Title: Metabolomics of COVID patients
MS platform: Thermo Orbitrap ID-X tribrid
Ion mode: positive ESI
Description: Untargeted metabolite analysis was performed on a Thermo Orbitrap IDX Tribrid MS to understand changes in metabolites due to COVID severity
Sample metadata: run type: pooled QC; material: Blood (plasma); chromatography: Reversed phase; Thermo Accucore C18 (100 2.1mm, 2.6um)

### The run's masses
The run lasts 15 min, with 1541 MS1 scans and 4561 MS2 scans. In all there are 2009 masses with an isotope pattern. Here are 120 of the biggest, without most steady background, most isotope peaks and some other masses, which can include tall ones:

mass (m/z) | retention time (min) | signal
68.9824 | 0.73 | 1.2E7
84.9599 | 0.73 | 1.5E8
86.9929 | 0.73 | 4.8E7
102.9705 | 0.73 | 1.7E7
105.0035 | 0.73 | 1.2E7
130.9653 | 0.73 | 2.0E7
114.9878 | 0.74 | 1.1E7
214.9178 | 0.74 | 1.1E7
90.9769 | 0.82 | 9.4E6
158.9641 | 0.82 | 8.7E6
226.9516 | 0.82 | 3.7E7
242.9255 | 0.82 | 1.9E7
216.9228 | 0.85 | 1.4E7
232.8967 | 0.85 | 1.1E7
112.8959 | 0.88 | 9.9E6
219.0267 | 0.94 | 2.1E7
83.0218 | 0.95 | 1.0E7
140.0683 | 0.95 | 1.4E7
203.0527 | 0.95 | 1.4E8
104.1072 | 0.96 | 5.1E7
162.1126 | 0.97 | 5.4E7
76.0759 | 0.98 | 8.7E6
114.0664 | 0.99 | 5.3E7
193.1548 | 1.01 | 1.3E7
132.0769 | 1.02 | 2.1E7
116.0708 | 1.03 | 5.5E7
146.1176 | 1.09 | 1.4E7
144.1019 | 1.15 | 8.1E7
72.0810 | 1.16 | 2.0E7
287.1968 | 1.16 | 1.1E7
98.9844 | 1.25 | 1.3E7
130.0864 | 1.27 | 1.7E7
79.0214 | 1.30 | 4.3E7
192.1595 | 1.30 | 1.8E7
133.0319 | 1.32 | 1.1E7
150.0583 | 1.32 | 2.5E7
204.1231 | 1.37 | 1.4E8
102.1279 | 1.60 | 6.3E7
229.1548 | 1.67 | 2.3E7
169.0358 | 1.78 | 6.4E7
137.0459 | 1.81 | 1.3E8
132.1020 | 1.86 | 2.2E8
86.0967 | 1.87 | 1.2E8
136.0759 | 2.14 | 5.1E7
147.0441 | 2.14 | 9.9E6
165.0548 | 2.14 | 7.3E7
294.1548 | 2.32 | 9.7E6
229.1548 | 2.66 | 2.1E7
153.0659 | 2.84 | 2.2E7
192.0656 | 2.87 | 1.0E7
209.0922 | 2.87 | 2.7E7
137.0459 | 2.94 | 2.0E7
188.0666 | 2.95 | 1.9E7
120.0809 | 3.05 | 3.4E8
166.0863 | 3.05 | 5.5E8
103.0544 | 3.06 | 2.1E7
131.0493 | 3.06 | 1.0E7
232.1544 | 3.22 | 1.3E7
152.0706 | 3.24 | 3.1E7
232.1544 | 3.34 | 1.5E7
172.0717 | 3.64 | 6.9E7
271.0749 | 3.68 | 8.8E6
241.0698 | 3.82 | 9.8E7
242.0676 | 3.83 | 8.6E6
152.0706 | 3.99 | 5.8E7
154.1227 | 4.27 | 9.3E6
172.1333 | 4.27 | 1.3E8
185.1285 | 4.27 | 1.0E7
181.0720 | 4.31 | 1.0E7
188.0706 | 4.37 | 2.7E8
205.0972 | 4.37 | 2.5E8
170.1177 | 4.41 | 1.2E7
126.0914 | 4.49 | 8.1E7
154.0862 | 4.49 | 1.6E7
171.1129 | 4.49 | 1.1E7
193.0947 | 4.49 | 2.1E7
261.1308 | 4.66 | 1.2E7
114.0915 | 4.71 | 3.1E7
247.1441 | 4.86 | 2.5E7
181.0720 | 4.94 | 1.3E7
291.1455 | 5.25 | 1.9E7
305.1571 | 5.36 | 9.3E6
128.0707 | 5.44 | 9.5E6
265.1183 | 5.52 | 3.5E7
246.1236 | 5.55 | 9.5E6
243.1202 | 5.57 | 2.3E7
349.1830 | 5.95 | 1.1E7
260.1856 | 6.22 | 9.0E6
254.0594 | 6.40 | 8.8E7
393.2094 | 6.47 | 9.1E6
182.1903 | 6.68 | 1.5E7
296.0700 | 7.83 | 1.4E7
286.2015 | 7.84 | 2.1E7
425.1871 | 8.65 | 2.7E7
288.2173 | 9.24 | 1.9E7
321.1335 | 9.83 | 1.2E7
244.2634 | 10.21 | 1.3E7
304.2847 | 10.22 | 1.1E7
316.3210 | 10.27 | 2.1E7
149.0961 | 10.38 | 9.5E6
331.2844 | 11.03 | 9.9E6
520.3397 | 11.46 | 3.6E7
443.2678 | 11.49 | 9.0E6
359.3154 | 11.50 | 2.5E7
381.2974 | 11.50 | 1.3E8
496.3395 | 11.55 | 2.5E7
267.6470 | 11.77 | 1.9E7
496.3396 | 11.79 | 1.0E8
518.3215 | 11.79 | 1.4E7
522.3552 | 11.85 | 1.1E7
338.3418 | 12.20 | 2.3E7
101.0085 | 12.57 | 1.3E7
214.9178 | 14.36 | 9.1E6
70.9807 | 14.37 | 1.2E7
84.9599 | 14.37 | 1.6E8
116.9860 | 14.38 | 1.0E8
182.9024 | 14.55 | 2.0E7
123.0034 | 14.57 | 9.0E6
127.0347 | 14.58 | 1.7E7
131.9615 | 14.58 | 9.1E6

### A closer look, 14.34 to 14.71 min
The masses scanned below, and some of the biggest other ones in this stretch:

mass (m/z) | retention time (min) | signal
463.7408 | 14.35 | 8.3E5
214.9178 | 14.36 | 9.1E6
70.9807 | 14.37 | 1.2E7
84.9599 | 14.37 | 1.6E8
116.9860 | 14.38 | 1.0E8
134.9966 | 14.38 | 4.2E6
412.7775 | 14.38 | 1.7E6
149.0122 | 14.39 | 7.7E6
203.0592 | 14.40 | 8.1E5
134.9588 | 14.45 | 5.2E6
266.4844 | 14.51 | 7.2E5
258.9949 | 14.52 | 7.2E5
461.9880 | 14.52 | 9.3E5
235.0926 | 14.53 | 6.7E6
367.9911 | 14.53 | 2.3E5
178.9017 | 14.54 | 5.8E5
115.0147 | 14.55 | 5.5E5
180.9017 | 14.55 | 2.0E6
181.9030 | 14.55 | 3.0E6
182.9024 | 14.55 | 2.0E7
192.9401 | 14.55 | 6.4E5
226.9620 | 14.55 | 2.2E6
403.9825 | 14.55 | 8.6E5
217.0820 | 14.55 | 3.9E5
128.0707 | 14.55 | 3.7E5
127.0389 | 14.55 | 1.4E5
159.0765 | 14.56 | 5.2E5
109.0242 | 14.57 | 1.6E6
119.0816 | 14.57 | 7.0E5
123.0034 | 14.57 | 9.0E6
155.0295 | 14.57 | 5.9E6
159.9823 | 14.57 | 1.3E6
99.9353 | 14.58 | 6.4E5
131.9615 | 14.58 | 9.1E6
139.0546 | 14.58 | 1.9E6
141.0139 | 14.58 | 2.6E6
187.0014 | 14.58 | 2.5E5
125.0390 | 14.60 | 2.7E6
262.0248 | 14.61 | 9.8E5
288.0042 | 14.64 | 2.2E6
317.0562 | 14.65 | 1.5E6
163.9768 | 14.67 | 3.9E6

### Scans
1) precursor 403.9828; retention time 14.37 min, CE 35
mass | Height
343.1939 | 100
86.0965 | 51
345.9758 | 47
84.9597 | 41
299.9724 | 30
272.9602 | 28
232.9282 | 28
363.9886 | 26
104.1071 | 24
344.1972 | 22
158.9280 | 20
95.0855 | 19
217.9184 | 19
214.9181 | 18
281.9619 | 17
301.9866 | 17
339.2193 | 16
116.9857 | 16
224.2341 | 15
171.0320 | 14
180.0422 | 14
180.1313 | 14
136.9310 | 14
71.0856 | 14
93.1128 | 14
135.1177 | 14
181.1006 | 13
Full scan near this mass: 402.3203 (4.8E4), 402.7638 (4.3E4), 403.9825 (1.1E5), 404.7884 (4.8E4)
Likely inorganic or metal-containing ion. This scan alone may not settle the call. Confidence 0.78.

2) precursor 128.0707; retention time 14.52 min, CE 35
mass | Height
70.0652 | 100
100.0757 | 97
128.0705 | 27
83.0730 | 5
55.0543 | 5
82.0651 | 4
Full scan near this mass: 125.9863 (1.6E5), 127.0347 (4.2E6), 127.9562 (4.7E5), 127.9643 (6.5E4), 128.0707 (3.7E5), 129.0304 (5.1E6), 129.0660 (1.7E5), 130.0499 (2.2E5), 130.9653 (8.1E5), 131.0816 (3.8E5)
Assigned ions: 100.0757 C5H10NO+, 82.0651 C5H8N+, 70.0652 C4H8N+, 55.0543 C4H7+. The ion is C6H10NO2+. Confidence 0.99.
Structure candidates for C6H9NO2 [M+H]+, most likely first:
- 5,6,7,7a-tetrahydro-3H-pyrrolo[1,2-c][1,3]oxazol-1-one, O=C1OCN2CCCC12 (21%)
- something else (79%)

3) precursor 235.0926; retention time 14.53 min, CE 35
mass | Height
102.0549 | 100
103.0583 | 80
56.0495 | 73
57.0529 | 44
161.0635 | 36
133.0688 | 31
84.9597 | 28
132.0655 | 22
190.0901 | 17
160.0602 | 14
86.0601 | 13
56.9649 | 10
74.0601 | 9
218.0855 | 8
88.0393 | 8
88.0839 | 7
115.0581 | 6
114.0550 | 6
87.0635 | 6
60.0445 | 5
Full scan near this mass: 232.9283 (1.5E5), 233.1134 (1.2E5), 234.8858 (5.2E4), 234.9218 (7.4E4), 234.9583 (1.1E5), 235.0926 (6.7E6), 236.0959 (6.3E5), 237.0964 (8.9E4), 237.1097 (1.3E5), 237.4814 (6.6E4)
[M+H]+ of C8H14N2O6; best candidate, uncertain: Ethylenediaminetriacetic acid, O=C(O)CNCCN(CC(=O)O)CC(=O)O. Some main peaks are unassigned, so the spectrum may be mixed.

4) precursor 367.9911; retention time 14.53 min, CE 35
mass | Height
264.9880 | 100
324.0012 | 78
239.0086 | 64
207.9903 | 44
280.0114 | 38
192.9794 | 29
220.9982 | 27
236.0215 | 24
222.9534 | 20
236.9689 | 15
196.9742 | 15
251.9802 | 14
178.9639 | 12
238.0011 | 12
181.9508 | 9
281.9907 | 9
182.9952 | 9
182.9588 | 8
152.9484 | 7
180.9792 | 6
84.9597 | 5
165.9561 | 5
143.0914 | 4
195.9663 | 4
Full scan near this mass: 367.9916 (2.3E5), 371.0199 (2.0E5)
Probably not a sample metabolite as such: iron adduct ion, FeC9H14NO11+. Confidence 0.84.

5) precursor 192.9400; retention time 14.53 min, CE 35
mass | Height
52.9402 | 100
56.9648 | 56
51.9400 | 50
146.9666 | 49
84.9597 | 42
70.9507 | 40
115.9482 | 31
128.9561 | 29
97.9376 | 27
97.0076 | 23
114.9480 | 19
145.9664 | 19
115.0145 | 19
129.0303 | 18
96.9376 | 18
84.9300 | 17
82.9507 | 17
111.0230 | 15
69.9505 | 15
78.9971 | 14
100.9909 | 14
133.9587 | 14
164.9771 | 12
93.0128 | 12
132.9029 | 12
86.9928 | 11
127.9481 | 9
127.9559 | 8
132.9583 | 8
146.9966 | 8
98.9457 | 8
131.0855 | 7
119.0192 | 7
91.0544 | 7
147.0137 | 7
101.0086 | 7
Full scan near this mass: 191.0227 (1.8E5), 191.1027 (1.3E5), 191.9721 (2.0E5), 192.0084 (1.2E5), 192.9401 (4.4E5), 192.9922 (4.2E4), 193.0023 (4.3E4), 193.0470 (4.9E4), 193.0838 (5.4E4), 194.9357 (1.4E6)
Likely inorganic or metal-containing ion. Confidence 0.80.

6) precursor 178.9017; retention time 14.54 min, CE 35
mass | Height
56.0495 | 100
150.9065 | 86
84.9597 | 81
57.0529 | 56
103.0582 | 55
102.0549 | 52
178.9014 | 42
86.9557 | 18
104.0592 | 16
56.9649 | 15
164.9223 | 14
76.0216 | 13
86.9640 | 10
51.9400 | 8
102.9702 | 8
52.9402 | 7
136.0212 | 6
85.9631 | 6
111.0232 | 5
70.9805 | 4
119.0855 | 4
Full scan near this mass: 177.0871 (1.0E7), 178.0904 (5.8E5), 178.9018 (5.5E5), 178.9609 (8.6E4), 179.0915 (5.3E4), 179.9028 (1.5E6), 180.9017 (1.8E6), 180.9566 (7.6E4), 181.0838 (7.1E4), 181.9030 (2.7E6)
Likely inorganic or metal-containing ion. This scan alone may not settle the call. Confidence 0.78.

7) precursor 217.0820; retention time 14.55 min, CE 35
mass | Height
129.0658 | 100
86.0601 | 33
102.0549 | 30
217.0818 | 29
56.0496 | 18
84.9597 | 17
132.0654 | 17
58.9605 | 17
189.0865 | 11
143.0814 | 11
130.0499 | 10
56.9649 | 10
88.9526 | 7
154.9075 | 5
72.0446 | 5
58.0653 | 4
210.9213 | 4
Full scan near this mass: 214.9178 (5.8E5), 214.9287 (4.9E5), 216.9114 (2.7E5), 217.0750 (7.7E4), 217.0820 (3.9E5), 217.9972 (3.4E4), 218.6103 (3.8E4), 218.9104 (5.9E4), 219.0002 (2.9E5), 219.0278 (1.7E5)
The ion is C8H13N2O5+. Confidence 0.99. Class: Carboxylic acids and derivatives.

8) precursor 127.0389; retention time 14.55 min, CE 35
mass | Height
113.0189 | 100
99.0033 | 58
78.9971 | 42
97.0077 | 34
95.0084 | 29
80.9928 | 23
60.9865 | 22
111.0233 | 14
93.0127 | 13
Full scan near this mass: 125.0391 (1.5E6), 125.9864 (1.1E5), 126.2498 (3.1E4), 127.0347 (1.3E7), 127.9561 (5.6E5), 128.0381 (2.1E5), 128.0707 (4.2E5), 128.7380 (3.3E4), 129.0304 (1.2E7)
Best ion formula, uncertain: C6H7O3+. This ion alone may not settle the call. Some main peaks are unassigned, so the spectrum may be mixed. The spectrum may be mixed.

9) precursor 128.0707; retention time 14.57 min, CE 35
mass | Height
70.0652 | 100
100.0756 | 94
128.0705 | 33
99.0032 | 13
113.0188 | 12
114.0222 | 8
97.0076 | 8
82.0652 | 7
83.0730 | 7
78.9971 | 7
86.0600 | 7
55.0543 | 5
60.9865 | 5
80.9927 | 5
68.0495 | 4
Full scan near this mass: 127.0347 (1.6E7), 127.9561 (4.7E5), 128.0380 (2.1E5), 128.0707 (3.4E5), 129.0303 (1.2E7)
Peaks explained: 100.0756 C5H10NO+, 82.0652 C5H8N+, 70.0652 C4H8N+. The ion is C6H10NO2+. Confidence 0.99.
Structure candidates for C6H9NO2 [M+H]+, most likely first:
- 5,6,7,7a-tetrahydro-3H-pyrrolo[1,2-c][1,3]oxazol-1-one, O=C1OCN2CCCC12 (21%)
- something else (79%)

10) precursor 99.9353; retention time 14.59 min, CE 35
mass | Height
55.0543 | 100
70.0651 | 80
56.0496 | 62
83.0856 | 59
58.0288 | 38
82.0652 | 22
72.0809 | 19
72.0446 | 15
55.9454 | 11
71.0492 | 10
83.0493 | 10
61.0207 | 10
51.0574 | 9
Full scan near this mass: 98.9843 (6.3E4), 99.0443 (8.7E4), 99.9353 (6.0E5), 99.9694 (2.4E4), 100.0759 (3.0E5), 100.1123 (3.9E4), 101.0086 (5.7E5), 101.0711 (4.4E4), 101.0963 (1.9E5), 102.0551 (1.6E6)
Neutral losses: CO2 to 55.9454.

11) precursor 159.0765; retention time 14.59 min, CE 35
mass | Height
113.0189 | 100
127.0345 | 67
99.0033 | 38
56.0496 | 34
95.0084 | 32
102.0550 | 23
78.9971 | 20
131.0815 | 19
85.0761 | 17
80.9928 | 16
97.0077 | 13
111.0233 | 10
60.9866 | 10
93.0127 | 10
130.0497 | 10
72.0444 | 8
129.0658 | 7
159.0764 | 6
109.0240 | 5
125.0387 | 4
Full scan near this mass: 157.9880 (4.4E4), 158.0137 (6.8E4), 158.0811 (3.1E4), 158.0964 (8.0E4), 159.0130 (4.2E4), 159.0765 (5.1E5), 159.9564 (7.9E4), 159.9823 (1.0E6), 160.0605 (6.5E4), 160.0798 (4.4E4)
The ion is C6H11N2O3+. This ion alone may not settle the call. Some main peaks are unassigned, so the spectrum may be mixed.

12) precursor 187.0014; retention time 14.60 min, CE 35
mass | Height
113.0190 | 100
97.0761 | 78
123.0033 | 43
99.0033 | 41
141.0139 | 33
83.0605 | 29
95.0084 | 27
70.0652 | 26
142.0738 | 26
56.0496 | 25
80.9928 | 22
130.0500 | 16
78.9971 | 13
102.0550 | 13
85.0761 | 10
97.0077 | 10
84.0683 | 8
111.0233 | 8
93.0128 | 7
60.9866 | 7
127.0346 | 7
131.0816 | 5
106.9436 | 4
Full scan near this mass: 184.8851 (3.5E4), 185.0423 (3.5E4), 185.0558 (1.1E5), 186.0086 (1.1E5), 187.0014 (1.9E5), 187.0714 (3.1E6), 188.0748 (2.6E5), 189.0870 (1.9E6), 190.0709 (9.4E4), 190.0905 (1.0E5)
No annotation. The spectrum may be mixed.

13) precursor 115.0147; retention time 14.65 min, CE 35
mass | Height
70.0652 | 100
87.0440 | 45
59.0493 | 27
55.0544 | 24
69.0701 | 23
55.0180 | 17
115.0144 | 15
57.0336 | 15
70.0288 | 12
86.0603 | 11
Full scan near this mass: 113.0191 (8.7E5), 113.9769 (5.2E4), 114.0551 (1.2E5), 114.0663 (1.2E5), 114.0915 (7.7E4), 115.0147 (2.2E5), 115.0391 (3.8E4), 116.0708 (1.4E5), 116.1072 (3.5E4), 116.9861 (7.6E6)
Not annotated.

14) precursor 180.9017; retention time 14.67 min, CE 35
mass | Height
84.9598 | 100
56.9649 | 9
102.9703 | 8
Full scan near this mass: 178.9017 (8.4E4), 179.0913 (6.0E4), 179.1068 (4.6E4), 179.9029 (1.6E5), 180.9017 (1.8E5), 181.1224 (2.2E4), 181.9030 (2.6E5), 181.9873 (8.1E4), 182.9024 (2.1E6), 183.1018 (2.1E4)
Likely inorganic or metal-containing ion. Confidence 0.80.

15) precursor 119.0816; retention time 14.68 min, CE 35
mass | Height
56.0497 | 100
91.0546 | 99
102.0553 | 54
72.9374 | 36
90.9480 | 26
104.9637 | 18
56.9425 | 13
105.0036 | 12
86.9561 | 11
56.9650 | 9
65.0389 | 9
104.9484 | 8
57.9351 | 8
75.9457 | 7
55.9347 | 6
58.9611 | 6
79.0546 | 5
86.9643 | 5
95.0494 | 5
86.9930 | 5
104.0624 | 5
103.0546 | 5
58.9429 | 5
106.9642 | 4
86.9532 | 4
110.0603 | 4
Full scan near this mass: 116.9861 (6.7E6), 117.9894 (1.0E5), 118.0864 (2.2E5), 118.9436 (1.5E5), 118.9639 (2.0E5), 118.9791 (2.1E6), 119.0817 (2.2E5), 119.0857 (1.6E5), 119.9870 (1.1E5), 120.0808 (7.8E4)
Assigned ions: 102.0553 C4H8NO2+, 56.0497 C3H6N+. C4H11N2O2+; most likely C4H10N2O2 as [M+H]+. No structure assigned. Some main peaks are unassigned, so the spectrum may be mixed. The spectrum may be mixed.

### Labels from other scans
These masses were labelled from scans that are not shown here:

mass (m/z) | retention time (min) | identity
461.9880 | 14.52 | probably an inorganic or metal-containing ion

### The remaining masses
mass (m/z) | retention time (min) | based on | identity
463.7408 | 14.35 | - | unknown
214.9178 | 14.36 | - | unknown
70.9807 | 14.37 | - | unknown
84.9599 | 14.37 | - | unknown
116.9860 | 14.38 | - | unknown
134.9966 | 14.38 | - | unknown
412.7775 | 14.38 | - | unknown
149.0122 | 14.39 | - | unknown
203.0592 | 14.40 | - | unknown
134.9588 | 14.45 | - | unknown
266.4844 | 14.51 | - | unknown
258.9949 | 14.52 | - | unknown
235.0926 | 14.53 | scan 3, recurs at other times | tentatively Ethylenediaminetriacetic acid, C8H14N2O6 [M+H]+ (the spectrum may be mixed) (perhaps background, or a peak's tail)
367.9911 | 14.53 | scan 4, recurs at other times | probably an iron adduct ion (perhaps background, or a peak's tail)
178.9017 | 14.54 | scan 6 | probably an inorganic or metal-containing ion
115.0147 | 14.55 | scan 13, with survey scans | probably an isotope peak of 113.0191
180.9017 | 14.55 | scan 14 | probably an inorganic or metal-containing ion
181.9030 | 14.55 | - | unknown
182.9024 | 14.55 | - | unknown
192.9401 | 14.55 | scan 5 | probably an inorganic or metal-containing ion
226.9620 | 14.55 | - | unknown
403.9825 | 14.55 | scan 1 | probably an inorganic or metal-containing ion
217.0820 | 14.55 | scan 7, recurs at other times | C8H13N2O5+ (perhaps background, or a peak's tail)
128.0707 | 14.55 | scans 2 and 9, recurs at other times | C6H10NO2+ (perhaps background, or a peak's tail)
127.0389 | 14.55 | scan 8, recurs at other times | tentatively C6H7O3+ (the spectrum may be mixed) (perhaps background, or a peak's tail)
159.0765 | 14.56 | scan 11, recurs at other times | probably C6H11N2O3+ (the spectrum may be mixed) (perhaps background, or a peak's tail)
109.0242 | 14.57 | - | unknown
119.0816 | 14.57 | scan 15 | probably C4H10N2O2 [M+H]+ (the spectrum may be mixed)
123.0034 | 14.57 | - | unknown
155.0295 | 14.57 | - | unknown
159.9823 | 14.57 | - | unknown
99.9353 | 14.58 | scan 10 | unknown
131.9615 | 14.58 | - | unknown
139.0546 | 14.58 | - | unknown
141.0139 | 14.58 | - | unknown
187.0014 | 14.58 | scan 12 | unknown
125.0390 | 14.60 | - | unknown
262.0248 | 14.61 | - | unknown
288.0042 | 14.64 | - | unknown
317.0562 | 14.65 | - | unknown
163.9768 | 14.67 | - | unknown